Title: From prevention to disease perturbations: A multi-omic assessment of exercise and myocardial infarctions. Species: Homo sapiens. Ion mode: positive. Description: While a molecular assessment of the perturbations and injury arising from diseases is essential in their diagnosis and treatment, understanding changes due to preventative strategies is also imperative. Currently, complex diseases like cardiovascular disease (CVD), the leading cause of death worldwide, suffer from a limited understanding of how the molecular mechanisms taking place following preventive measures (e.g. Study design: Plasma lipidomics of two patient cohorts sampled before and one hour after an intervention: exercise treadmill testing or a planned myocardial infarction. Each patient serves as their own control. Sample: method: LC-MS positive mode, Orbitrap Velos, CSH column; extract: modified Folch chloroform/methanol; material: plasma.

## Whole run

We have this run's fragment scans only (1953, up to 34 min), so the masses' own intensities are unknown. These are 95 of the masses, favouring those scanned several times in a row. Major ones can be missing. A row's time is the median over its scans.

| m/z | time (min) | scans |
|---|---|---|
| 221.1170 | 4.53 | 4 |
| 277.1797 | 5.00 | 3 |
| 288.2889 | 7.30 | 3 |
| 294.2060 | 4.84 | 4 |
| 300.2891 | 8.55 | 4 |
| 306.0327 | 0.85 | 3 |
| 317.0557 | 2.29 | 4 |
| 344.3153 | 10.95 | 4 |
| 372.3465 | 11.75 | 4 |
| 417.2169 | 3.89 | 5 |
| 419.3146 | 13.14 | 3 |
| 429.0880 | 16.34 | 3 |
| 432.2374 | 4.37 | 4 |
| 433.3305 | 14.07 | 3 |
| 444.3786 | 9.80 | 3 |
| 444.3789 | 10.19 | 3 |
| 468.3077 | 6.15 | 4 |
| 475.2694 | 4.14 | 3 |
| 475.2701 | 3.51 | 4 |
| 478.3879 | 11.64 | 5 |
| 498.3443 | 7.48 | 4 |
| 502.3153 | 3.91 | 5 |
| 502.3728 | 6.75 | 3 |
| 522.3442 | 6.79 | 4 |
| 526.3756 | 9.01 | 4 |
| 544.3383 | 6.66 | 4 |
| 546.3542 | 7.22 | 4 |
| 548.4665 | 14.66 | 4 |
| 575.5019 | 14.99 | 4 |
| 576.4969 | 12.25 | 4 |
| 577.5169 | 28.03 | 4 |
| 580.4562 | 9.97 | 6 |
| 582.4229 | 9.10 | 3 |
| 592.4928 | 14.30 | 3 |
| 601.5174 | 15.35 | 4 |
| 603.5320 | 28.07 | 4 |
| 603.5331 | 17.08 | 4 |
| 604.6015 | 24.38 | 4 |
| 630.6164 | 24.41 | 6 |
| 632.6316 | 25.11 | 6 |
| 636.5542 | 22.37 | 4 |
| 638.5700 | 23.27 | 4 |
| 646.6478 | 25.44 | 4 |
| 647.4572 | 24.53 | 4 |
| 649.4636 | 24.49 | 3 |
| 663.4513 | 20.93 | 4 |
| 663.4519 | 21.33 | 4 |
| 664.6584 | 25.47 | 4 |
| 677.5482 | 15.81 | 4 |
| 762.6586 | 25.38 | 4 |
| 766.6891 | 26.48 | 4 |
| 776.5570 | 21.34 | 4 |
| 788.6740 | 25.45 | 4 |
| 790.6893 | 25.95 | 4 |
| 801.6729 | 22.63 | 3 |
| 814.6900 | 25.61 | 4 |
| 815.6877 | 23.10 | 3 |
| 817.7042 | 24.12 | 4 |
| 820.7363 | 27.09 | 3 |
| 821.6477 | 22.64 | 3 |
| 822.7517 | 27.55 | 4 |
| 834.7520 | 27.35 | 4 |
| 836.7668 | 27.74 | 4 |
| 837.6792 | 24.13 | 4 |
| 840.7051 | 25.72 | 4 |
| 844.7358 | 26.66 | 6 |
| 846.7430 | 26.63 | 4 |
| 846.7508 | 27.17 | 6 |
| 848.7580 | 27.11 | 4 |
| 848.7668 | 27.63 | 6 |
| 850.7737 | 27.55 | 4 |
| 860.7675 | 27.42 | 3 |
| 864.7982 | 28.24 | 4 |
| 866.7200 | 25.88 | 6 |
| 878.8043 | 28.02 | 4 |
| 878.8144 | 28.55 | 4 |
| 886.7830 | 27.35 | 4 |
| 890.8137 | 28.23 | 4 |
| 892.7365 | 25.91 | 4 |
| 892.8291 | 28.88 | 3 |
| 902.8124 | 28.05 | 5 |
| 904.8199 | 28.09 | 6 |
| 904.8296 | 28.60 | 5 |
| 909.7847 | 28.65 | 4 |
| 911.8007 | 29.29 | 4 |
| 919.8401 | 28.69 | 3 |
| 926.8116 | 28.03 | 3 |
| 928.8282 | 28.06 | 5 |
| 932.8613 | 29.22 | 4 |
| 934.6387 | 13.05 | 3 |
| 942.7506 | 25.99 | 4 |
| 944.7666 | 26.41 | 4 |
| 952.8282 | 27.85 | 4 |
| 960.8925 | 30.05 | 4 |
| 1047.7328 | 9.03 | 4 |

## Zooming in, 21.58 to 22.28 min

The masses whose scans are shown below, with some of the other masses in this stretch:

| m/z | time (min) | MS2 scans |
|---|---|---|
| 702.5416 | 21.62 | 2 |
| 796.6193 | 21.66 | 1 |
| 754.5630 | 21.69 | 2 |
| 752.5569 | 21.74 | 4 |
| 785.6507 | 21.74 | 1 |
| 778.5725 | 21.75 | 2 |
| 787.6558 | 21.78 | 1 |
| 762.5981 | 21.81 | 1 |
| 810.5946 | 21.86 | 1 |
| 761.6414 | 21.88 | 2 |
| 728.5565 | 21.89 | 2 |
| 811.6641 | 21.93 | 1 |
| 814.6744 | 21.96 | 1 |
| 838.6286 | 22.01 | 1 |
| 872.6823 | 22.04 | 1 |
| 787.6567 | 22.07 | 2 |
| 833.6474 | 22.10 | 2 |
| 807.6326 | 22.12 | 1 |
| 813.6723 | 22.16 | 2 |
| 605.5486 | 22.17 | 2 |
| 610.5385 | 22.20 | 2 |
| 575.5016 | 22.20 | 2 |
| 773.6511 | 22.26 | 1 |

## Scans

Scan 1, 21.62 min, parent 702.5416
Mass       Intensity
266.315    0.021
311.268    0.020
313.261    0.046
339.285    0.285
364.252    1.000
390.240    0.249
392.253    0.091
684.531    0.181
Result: Ion formula C39H77NO7P+; adduct and structure open. (p = 0.97). Class: Glycerophospholipids.
Peak formulas, by exact mass:
684.531 = C39H75NO6P+
390.240 = C19H37NO5P+

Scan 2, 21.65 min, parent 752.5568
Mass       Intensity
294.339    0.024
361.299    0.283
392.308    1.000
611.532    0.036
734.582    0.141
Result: Probably PE O-38:5, C43H78NO7P, as [M+H]+. (p = 0.72).
Peak formulas, by exact mass:
361.299 = C23H39NO2+•

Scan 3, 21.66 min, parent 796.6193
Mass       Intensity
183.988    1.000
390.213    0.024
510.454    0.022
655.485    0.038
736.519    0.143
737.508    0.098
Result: Ion formula probably C46H87NO7P+.

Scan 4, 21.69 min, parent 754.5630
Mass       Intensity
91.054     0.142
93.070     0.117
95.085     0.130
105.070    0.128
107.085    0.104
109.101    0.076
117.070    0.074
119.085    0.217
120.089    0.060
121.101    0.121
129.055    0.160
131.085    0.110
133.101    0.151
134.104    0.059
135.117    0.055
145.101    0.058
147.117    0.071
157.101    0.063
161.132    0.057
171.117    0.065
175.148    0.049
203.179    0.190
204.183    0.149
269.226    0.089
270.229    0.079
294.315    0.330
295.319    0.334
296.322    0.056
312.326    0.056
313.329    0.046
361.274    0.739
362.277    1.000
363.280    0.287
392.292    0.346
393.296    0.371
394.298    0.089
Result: Fragments with one fitting formula: 171.117 C13H15+, 161.132 C12H17+, 157.101 C12H13+, 147.117 C11H15+, 145.101 C11H13+, 135.117 C10H15+, 133.101 C10H13+, 131.085 C10H11+, 129.055 C6H9O3+, 121.101 C9H13+, 119.085 C9H11+, 117.070 C9H9+, 109.101 C8H13+, 107.085 C8H11+, 105.070 C8H9+, 95.085 C7H11+, 93.070 C7H9+, 91.054 C7H7+.

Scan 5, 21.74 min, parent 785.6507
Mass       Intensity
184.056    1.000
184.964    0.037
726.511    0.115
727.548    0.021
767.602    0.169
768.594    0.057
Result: Ion formula probably C45H90N2O6P+. This scan alone may not settle the call. Some main peaks are unassigned, so the spectrum may be mixed.

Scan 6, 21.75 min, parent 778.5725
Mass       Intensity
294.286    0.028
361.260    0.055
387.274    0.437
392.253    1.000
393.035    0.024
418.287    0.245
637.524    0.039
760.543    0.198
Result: Ion formula probably C45H81NO7P+.

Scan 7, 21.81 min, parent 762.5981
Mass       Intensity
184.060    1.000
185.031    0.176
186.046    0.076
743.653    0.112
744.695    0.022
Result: Ion formula probably C42H85NO8P+. (p = 0.65).
Peak formulas, by exact mass:
185.031 = C7H7NO5+•
184.060 = C8H10NO4+

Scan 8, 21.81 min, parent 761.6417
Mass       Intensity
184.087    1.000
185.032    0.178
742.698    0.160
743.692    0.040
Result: Tentatively the lipid SM 38:1;O2 (C43H87N2O6P, [M+H]+). What was isolated is the M+2 isotope of that ion. (p = 0.54)

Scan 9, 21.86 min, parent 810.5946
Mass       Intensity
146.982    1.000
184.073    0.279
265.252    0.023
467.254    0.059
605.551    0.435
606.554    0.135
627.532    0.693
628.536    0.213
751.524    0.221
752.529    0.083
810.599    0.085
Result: Ion formula C44H86NNaO8P+; adduct and structure open. This scan alone may not settle the call. (p = 0.92).
Peak formulas, by exact mass:
810.599 = precursor
751.524 = C41H77NaO8P+
605.551 = C39H73O4+
467.254 = C23H41NaO6P+
146.982 = C2H5NaO4P+

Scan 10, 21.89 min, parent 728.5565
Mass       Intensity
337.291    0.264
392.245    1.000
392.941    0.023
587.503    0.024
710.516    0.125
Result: Ion formula probably C41H79NO7P+. This scan alone may not settle the call.

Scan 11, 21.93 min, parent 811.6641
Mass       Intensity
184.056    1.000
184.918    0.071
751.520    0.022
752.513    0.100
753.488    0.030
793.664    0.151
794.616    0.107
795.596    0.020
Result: Ion formula probably C47H92N2O6P+. This scan alone may not settle the call. Some main peaks are unassigned, so the spectrum may be mixed.

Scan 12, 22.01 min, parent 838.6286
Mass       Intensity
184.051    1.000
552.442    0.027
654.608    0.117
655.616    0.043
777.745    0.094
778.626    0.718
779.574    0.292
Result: Ion formula probably C48H89NO8P+. This scan alone may not settle the call. (p = 0.70).
Peak formulas, by exact mass:
778.626 = C47H87O6P+•
655.616 = C41H84O3P+

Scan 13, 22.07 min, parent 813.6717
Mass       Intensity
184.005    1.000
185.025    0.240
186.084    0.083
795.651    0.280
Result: Ion formula probably C47H92N2O6P+. What was isolated is the M+2 isotope of that ion.

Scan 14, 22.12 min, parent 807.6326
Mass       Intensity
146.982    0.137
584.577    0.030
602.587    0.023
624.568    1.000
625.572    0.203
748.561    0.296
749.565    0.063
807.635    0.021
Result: Tentatively the lipid SM 40:2;O2 (C45H89N2O6P, [M+Na]+). (p = 0.50).
Peak formulas, by exact mass:
807.635 = precursor
748.561 = C42H80NNaO6P+
146.982 = C2H5NaO4P+

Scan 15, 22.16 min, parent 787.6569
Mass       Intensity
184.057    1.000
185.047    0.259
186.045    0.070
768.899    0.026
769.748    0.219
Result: Ion formula probably C45H90N2O6P+. What was isolated is the M+2 isotope of that ion.

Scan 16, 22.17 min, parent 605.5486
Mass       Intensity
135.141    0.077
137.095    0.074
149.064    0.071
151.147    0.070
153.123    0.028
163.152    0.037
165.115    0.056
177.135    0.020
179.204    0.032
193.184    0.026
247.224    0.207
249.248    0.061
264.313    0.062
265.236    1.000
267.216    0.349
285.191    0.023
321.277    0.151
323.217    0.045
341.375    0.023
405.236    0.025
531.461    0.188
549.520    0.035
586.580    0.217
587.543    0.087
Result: Ion formula C39H73O4+; adduct and structure open. This scan alone may not settle the call. Some main peaks are unassigned, so the spectrum may be mixed.

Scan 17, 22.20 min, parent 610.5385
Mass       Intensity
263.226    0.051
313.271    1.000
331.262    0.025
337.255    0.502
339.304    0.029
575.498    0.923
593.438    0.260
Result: Ion formula C37H72NO5+; adduct and structure open.

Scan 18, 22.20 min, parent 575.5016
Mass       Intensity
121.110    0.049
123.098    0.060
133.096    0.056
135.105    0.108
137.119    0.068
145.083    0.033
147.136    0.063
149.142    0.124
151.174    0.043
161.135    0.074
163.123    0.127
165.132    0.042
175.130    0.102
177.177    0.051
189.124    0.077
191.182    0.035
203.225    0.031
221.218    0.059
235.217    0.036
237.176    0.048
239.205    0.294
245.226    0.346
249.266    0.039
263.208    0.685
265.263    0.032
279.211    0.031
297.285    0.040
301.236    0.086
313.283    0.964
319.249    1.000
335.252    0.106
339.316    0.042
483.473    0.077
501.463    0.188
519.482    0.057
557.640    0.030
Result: Ion formula probably C37H67O4+. Some main peaks are unassigned, so the spectrum may be mixed.

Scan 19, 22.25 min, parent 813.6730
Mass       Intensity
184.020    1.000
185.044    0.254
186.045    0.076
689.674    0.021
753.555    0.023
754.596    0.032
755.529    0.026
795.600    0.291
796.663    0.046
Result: Ion formula probably C47H92N2O6P+. What was isolated is the M+2 isotope of that ion.

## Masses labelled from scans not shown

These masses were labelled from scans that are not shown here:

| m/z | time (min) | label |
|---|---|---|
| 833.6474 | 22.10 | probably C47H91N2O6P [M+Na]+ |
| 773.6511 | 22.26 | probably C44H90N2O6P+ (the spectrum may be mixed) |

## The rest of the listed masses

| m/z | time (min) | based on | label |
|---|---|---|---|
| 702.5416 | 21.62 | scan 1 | C39H77NO7P+ |
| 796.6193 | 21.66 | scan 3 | tentatively C46H87NO7P+ |
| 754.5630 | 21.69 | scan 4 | unassigned |
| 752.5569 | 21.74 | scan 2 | likely PE O-38:5, C43H78NO7P [M+H]+ |
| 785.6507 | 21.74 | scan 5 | tentatively C45H90N2O6P+ (the spectrum may be mixed) |
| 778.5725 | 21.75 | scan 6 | tentatively C45H81NO7P+ |
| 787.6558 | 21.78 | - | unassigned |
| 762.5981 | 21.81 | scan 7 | tentatively C42H85NO8P+ |
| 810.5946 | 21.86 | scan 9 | probably C44H86NNaO8P+ |
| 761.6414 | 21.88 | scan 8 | perhaps an isotope peak of C43H88N2O6P+ |
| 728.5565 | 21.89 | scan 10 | tentatively C41H79NO7P+ |
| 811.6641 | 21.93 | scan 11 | tentatively C47H92N2O6P+ (the spectrum may be mixed) |
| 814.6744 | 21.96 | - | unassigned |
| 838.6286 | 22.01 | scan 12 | tentatively C48H89NO8P+ |
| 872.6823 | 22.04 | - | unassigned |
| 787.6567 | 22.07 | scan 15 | perhaps an isotope peak of C45H90N2O6P+ |
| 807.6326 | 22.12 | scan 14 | tentatively SM 40:2;O2, C45H89N2O6P [M+Na]+ |
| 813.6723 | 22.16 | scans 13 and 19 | perhaps an isotope peak of C47H92N2O6P+ |
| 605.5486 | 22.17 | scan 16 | probably C39H73O4+ (the spectrum may be mixed) |
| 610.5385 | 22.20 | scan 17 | probably C37H72NO5+ |
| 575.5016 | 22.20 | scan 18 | tentatively C37H67O4+ (the spectrum may be mixed) |